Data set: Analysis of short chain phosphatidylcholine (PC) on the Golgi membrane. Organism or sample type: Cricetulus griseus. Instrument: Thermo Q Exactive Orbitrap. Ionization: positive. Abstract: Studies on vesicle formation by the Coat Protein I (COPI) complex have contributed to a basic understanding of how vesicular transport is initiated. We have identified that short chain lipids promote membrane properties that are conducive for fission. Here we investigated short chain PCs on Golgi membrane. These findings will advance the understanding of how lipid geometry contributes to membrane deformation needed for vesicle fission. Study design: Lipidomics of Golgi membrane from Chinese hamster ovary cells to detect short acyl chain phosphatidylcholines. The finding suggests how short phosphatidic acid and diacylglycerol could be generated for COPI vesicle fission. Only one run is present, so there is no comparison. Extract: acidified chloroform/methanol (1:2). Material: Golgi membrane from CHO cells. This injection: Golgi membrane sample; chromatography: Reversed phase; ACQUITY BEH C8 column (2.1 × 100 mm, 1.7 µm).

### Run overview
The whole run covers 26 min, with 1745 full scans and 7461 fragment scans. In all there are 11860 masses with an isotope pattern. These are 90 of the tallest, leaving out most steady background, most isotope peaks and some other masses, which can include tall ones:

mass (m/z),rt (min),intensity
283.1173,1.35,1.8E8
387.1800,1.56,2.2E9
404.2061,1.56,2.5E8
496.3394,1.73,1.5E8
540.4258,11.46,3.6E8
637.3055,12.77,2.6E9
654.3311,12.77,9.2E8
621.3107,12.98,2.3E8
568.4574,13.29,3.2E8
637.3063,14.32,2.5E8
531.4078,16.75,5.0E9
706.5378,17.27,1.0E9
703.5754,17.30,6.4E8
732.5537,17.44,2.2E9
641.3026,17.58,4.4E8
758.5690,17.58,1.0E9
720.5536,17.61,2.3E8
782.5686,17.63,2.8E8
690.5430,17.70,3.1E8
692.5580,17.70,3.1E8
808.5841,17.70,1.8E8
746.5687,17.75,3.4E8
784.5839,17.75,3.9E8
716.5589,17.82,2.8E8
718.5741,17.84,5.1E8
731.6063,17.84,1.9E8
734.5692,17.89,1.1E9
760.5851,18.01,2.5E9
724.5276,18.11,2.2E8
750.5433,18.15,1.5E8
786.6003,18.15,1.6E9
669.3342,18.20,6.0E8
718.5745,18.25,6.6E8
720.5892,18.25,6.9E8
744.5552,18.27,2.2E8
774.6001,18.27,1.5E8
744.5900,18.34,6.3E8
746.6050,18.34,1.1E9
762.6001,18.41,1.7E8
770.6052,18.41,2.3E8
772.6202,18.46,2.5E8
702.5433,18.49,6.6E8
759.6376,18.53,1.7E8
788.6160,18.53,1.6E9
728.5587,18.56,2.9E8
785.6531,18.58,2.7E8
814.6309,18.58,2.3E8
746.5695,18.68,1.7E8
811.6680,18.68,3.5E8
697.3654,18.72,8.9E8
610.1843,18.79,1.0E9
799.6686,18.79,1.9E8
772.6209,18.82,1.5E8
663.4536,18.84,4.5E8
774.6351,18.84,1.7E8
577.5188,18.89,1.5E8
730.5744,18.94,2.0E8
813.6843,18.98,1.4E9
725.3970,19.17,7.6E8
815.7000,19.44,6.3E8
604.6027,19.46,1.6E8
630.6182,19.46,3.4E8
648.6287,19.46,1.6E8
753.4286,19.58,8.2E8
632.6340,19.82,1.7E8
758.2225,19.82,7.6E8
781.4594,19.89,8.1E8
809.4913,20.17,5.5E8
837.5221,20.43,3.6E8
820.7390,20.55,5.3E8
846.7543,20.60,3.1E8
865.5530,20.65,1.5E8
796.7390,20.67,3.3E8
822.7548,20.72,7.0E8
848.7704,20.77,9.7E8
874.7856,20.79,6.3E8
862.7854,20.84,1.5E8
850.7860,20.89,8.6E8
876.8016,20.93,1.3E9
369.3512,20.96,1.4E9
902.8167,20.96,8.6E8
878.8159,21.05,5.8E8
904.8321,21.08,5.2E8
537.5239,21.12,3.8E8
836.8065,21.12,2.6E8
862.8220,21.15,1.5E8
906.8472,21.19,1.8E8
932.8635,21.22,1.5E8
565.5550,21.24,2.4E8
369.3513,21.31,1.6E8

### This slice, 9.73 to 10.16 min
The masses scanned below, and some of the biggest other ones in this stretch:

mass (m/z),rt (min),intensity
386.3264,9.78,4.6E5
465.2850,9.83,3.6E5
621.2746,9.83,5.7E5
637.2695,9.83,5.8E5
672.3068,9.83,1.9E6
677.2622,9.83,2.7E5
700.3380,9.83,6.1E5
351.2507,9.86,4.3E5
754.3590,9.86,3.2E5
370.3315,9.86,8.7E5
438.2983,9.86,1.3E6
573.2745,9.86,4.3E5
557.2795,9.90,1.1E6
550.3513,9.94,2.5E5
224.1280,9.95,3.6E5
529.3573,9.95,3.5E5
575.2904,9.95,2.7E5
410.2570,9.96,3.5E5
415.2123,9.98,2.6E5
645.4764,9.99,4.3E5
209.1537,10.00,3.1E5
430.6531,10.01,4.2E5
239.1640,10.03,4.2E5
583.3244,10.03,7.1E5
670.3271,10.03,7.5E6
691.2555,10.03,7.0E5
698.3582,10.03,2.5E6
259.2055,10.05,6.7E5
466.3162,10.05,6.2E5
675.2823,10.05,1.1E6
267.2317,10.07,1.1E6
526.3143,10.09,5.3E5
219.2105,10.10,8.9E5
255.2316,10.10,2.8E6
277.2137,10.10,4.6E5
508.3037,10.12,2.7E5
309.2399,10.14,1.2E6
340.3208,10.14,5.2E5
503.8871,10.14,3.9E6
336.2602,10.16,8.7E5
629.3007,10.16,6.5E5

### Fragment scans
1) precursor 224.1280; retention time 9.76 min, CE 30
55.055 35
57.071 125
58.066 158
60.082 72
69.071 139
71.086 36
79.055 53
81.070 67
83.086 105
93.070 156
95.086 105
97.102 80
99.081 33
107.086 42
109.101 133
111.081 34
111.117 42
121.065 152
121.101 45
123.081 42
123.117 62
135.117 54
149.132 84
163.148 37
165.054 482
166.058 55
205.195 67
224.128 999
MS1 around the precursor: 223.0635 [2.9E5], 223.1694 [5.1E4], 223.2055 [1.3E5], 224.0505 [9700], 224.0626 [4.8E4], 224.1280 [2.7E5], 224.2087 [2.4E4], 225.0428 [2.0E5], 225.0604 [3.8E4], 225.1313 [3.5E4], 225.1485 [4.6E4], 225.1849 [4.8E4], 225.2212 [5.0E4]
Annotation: Ion formula probably C12H18NO3+. Confidence 0.68.
Peaks:
55.055: C4H7+
57.071: C4H9+
58.066: C3H8N+
60.082: C3H10N+
69.071: C5H9+
71.086: C5H11+
79.055: C6H7+
81.070: C6H9+
83.086: C6H11+
93.070: C7H9+
95.086: C7H11+
97.102: C7H13+
99.081: C6H11O+
107.086: C8H11+
109.101: C8H13+
111.081: C7H11O+
111.117: C8H15+
121.065: C8H9O+
121.101: C9H13+
123.081: C8H11O+
135.117: C10H15+
149.132: C11H17+
165.054: C9H9O3+
224.128: C12H18NO3+ (precursor)

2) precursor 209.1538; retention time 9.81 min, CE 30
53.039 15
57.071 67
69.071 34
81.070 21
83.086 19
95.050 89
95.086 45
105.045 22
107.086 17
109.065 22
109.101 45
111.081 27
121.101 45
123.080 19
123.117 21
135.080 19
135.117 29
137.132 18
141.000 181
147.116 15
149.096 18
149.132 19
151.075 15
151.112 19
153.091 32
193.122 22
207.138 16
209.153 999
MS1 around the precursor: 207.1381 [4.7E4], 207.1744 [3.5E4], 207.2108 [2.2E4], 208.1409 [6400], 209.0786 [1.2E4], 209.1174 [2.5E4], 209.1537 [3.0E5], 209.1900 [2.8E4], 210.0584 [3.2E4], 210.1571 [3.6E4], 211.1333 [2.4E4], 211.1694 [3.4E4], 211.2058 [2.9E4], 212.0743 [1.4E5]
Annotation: C13H21O2+; most likely C13H20O2 as [M+H]+. No structure assigned. Confidence 0.85.
Peaks:
53.039: C4H5+
57.071: C4H9+
69.071: C5H9+
81.070: C6H9+
83.086: C6H11+
95.050: C6H7O+
95.086: C7H11+
107.086: C8H11+
109.065: C7H9O+
109.101: C8H13+
111.081: C7H11O+
121.101: C9H13+
123.080: C8H11O+
135.080: C9H11O+
135.117: C10H15+
137.132: C10H17+
147.116: C11H15+
149.096: C10H13O+
149.132: C11H17+
151.075: C9H11O2+
151.112: C10H15O+
153.091: C9H13O2+
193.122: C12H17O2+
209.153: C13H21O2+ (precursor)

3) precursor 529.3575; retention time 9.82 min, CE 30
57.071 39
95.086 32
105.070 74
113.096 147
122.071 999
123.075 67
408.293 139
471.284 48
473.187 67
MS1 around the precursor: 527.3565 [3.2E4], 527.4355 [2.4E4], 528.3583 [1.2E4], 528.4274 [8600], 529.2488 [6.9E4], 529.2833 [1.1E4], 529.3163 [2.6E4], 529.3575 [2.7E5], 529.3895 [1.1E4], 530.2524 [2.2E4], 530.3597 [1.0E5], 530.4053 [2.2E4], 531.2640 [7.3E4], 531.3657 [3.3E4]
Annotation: C30H49N4O2S+; most likely C30H49N4O2S as [M]+. No structure assigned. Confidence 0.81. Class: Diazines.
Structure candidates for C30H49N4O2S [M]+, most likely first:
CCCCCCCCC=CCCCCCCCC(=O)OCCc1sc[n+](Cc2cnc(C)nc2N)c1C (in silico) (14%)
not listed (86%)
Peaks:
105.070: C8H9+
113.096: C7H13O+
122.071: C6H8N3+

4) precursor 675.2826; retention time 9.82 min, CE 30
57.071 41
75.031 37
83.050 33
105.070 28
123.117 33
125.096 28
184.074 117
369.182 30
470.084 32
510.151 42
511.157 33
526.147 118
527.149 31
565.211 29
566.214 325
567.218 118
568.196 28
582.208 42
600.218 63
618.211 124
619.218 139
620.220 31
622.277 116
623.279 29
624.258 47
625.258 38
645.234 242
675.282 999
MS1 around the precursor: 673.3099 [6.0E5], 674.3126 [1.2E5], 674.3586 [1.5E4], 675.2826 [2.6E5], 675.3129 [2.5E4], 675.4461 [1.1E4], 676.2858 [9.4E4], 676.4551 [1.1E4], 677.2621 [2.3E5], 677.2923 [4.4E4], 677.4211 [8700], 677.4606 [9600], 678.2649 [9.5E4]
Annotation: Low-mass fragments fit 125.096 C8H13O+, 105.070 C8H9+, 83.050 C5H7O+.

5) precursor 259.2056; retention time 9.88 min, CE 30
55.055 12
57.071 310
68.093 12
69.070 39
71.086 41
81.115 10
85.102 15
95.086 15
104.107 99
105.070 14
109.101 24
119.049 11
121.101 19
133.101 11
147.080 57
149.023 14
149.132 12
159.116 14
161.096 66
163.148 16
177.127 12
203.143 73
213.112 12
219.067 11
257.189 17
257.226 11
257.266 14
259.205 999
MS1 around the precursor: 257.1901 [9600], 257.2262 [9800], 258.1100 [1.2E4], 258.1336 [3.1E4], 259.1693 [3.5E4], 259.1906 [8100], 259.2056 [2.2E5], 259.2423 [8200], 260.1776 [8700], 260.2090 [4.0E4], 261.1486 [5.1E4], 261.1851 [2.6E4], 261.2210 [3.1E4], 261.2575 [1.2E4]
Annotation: The ion is C18H27O+. Confidence 1.00.
Peaks:
57.071: C4H9+
69.070: C5H9+
71.086: C5H11+
85.102: C6H13+
95.086: C7H11+
105.070: C8H9+
109.101: C8H13+
121.101: C9H13+
147.080: C10H11O+
159.116: C12H15+
161.096: C11H13O+
163.148: C12H19+
203.143: C14H19O+
259.205: C18H27O+ (precursor)

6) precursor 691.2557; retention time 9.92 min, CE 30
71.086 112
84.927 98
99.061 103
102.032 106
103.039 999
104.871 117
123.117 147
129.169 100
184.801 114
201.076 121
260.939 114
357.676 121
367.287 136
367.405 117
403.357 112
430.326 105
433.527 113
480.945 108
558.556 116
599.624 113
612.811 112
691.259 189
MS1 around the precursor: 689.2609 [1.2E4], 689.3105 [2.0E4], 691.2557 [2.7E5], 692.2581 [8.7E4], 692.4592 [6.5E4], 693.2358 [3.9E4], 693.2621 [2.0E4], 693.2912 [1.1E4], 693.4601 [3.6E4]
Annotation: Low-mass fragments fit 103.039 C4H7O3+, 71.086 C5H11+.

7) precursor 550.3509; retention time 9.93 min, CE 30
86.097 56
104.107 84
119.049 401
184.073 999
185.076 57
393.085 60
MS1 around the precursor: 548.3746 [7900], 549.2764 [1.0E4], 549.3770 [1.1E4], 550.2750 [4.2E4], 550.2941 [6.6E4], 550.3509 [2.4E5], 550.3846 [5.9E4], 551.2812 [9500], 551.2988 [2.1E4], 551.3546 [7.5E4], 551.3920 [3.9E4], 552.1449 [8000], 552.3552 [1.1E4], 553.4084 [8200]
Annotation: The ion is C27H53NO8P+. Confidence 0.91. Class: Glycerophospholipids.
Peaks:
86.097: C5H12N+
104.107: C5H14NO+
119.049: C8H7O+
184.073: C5H15NO4P+

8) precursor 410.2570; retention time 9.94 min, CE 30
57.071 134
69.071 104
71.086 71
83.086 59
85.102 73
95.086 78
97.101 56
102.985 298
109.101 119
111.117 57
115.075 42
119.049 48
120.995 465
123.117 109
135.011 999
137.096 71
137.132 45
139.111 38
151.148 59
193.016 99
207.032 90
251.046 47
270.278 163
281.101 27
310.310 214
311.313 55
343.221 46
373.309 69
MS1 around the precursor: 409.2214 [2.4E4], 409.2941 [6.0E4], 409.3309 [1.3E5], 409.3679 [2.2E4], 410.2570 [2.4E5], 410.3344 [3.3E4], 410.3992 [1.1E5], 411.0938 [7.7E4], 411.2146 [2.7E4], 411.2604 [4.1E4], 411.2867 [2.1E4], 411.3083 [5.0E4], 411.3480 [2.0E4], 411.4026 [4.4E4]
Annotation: Ranked ion formulas (unconfirmed): C19H40NO6S+, score 0.72. If C19H40NO6S+: assigned ions: 151.148 C11H19+, 137.132 C10H17+, 137.096 C9H13O+, 135.011 C4H7O3S+, 120.995 C3H5O3S+, 119.049 C8H7O+, 115.075 C6H11O2+, 111.117 C8H15+, 109.101 C8H13+, 102.985 C3H3O2S+, 97.101 C7H13+, 95.086 C7H11+, 85.102 C6H13+, 83.086 C6H11+, 71.086 C5H11+, 69.071 C5H9+, 57.071 C4H9+.

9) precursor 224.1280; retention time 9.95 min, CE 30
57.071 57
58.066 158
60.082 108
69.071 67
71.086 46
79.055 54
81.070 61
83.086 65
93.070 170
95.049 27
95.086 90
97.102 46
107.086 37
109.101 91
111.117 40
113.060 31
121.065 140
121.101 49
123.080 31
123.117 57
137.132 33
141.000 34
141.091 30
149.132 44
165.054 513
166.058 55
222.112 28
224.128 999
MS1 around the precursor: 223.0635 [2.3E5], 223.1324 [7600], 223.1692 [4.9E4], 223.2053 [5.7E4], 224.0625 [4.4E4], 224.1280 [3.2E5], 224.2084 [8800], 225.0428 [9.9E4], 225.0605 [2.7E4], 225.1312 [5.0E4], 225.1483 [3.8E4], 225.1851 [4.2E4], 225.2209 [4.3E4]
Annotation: Ion formula probably C12H18NO3+. Confidence 0.72.
Peaks:
57.071: C4H9+
58.066: C3H8N+
60.082: C3H10N+
69.071: C5H9+
71.086: C5H11+
79.055: C6H7+
81.070: C6H9+
83.086: C6H11+
93.070: C7H9+
95.049: C6H7O+
95.086: C7H11+
97.102: C7H13+
107.086: C8H11+
109.101: C8H13+
111.117: C8H15+
113.060: C6H9O2+
121.065: C8H9O+
121.101: C9H13+
123.080: C8H11O+
137.132: C10H17+
141.091: C8H13O2+
149.132: C11H17+
165.054: C9H9O3+
224.128: C12H18NO3+ (precursor)

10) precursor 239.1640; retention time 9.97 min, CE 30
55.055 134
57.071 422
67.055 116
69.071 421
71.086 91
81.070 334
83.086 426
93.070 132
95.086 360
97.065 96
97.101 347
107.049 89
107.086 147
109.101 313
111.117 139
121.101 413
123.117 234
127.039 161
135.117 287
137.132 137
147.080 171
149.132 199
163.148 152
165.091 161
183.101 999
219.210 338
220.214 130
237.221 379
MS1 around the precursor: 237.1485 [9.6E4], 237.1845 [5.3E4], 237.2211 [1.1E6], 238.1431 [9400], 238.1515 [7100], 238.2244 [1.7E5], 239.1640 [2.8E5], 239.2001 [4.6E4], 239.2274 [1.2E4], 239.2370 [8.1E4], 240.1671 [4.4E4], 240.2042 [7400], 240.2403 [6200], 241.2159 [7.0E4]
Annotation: C14H23O3+; most likely C14H22O3 as [M+H]+. No structure assigned. Confidence 0.82.
Peaks:
55.055: C4H7+
57.071: C4H9+
67.055: C5H7+
69.071: C5H9+
71.086: C5H11+
81.070: C6H9+
83.086: C6H11+
93.070: C7H9+
95.086: C7H11+
97.065: C6H9O+
97.101: C7H13+
107.049: C7H7O+
107.086: C8H11+
109.101: C8H13+
111.117: C8H15+
121.101: C9H13+
127.039: C6H7O3+
135.117: C10H15+
137.132: C10H17+
149.132: C11H17+
163.148: C12H19+
165.091: C10H13O2+
183.101: C10H15O3+

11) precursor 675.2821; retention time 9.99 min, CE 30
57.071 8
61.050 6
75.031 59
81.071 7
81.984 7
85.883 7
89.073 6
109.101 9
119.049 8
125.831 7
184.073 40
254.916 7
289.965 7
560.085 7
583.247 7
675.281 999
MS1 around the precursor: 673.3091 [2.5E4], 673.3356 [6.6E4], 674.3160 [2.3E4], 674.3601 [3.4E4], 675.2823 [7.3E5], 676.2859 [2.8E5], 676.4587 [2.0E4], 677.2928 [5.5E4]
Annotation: Low-mass fragments fit 109.101 C8H13+, 81.071 C6H9+.

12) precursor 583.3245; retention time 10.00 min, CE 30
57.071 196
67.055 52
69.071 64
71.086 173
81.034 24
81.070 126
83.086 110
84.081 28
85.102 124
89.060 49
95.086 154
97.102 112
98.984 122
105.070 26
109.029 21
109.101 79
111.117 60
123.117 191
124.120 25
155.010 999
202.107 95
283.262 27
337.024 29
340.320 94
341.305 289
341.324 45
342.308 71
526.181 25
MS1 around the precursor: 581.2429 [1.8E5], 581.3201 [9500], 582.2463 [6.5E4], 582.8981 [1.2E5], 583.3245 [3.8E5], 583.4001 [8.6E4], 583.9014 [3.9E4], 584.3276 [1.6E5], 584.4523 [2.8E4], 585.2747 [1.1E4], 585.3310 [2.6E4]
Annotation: Tentatively the lipid LPI 18:0 (C27H53O12P, [M+H-H2O]+). Confidence 0.69.
Peaks:
57.071: C4H9+
67.055: C5H7+
69.071: C5H9+
71.086: C5H11+
81.070: C6H9+
83.086: C6H11+
85.102: C6H13+
89.060: C4H9O2+
95.086: C7H11+
97.102: C7H13+
98.984: H4O4P+
109.101: C8H13+
111.117: C8H15+
155.010: C3H8O5P+
341.305: C21H41O3+

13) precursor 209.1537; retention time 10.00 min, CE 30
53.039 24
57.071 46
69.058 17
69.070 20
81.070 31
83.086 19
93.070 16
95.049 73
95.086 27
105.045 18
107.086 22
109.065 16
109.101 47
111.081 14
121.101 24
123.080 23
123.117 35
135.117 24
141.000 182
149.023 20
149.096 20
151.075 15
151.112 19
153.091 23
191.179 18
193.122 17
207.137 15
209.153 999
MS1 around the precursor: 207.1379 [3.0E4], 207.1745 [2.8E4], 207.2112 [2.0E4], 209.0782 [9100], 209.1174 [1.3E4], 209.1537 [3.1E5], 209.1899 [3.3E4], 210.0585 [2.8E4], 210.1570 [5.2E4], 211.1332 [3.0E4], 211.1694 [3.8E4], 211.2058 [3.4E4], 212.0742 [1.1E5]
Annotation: C13H21O2+; most likely C13H20O2 as [M+H]+. No structure assigned. Confidence 0.86.
Peaks:
53.039: C4H5+
57.071: C4H9+
69.070: C5H9+
81.070: C6H9+
83.086: C6H11+
93.070: C7H9+
95.049: C6H7O+
95.086: C7H11+
107.086: C8H11+
109.065: C7H9O+
109.101: C8H13+
111.081: C7H11O+
121.101: C9H13+
123.080: C8H11O+
135.117: C10H15+
149.096: C10H13O+
151.075: C9H11O2+
151.112: C10H15O+
153.091: C9H13O2+
193.122: C12H17O2+
209.153: C13H21O2+ (precursor)

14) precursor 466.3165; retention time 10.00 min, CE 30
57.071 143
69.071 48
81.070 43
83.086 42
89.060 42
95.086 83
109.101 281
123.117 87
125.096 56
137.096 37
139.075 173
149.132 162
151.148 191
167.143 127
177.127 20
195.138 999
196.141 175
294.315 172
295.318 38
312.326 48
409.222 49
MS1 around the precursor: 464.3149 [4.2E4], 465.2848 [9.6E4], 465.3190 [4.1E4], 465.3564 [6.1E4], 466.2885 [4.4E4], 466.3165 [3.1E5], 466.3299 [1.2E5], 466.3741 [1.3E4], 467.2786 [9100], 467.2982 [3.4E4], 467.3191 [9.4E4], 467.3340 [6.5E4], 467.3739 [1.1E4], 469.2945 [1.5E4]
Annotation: Ion formula probably C26H44NO6+. Confidence 0.60.
Peaks:
57.071: C4H9+
69.071: C5H9+
81.070: C6H9+
83.086: C6H11+
95.086: C7H11+
109.101: C8H13+
125.096: C8H13O+
139.075: C8H11O2+
149.132: C11H17+
151.148: C11H19+
167.143: C11H19O+
195.138: C12H19O2+
294.315: C20H40N+

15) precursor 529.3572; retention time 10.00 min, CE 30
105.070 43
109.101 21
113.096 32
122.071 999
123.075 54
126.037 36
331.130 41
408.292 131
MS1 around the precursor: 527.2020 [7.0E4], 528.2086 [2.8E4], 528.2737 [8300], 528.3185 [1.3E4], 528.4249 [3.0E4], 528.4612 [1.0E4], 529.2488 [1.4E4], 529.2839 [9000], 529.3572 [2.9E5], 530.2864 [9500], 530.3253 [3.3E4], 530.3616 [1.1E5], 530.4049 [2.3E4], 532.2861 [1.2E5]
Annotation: C30H49N4O2S+; most likely C30H49N4O2S as [M]+. No structure assigned. Confidence 0.84. Class: Diazines.
Structure candidates for C30H49N4O2S [M]+, most likely first:
CCCCCCCCC=CCCCCCCCC(=O)OCCc1sc[n+](Cc2cnc(C)nc2N)c1C (in silico) (14%)
not listed (86%)
Peaks:
105.070: C8H9+
122.071: C6H8N3+
408.292: C27H38NO2+

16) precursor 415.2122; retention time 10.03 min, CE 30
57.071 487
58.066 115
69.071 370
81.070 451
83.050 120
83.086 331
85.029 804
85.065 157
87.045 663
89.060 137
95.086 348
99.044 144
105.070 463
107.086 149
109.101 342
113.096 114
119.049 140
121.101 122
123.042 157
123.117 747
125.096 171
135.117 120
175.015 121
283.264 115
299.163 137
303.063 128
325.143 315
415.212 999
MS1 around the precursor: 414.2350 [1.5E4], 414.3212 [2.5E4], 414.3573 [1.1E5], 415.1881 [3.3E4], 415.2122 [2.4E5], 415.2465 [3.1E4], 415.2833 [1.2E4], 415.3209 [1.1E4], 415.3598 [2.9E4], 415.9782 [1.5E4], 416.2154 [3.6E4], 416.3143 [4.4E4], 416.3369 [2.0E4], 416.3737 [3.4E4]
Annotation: Low-mass fragments fit 135.117 C10H15+, 121.101 C9H13+, 113.096 C7H13O+, 109.101 C8H13+, 107.086 C8H11+, 105.070 C8H9+, 99.044 C5H7O2+, 95.086 C7H11+, 89.060 C4H9O2+, 87.045 C4H7O2+, 85.065 C5H9O+, 85.029 C4H5O2+, 83.086 C6H11+, 83.050 C5H7O+, 81.070 C6H9+, 69.071 C5H9+.

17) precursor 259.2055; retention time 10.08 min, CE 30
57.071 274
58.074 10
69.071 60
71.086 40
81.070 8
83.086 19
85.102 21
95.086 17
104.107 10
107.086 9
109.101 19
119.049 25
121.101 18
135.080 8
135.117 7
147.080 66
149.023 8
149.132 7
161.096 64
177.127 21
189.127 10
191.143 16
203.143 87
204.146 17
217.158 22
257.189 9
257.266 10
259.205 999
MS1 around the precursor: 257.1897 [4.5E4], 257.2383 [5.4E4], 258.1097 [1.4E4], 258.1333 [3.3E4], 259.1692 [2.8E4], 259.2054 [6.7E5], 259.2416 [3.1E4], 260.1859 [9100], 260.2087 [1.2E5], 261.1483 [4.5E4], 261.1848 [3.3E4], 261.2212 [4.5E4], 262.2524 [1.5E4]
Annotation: The ion is C18H27O+. Confidence 1.00.
Peaks:
57.071: C4H9+
69.071: C5H9+
71.086: C5H11+
83.086: C6H11+
85.102: C6H13+
95.086: C7H11+
109.101: C8H13+
119.049: C8H7O+
121.101: C9H13+
147.080: C10H11O+
161.096: C11H13O+
177.127: C12H17O+
191.143: C13H19O+
203.143: C14H19O+
217.158: C15H21O+
259.205: C18H27O+ (precursor)

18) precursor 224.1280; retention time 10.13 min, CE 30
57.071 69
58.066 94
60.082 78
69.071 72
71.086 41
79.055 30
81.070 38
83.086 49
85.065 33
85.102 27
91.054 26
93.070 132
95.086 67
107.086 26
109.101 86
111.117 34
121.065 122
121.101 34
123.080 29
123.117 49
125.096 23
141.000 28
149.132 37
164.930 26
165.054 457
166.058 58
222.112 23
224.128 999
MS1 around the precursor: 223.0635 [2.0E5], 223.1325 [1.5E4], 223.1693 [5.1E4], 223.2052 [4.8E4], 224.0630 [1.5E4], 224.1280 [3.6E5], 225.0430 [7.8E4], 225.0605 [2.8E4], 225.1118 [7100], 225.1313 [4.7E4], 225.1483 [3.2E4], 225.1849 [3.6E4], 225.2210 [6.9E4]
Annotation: The ion is C12H18NO3+. Confidence 0.97.
Peaks:
57.071: C4H9+
58.066: C3H8N+
60.082: C3H10N+
69.071: C5H9+
71.086: C5H11+
79.055: C6H7+
81.070: C6H9+
83.086: C6H11+
85.065: C5H9O+
85.102: C6H13+
91.054: C7H7+
93.070: C7H9+
95.086: C7H11+
107.086: C8H11+
109.101: C8H13+
111.117: C8H15+
121.065: C8H9O+
121.101: C9H13+
123.080: C8H11O+
125.096: C8H13O+
149.132: C11H17+
165.054: C9H9O3+
224.128: C12H18NO3+ (precursor)

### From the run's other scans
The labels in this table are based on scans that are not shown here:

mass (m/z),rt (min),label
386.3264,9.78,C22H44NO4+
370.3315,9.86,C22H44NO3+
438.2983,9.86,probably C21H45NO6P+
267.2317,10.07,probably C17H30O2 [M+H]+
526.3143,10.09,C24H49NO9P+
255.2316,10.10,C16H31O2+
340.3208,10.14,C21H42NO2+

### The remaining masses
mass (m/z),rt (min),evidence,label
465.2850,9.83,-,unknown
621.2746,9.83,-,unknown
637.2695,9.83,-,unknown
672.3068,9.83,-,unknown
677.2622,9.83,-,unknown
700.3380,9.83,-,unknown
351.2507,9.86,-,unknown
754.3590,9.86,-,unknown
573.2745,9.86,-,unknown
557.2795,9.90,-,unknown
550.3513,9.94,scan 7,C27H53NO8P+
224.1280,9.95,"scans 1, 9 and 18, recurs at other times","tentatively C12H18NO3+ (perhaps background, or a peak's tail)"
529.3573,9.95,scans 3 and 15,probably C30H49N4O2S [M]+
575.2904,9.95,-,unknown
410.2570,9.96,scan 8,unknown
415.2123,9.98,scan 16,unknown
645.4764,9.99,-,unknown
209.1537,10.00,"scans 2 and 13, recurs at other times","probably C13H20O2 [M+H]+ (perhaps background, or a peak's tail)"
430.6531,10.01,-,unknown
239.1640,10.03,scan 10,probably C14H22O3 [M+H]+
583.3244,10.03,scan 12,"tentatively LPI 18:0, C27H53O12P [M+H-H2O]+"
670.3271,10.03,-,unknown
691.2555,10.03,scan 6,unknown
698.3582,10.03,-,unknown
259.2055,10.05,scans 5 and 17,C18H27O+
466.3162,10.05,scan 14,tentatively C26H44NO6+
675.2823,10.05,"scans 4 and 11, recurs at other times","unknown (perhaps background, or a peak's tail)"
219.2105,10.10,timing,probably [M+H-2H2O]+ of the molecule that gives 255.2316 (C16H30O2)
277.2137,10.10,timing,probably [M+Na]+ of the molecule that gives 255.2316 (C16H30O2)
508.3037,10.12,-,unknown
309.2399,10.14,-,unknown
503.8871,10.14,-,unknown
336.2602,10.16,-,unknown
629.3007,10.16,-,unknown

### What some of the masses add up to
- At 10.10 min, 3 masses probably come from one molecule, C16H30O2: 255.2316 [M+H]+, 277.2137 [M+Na]+ and 219.2105 [M+H-2H2O]+.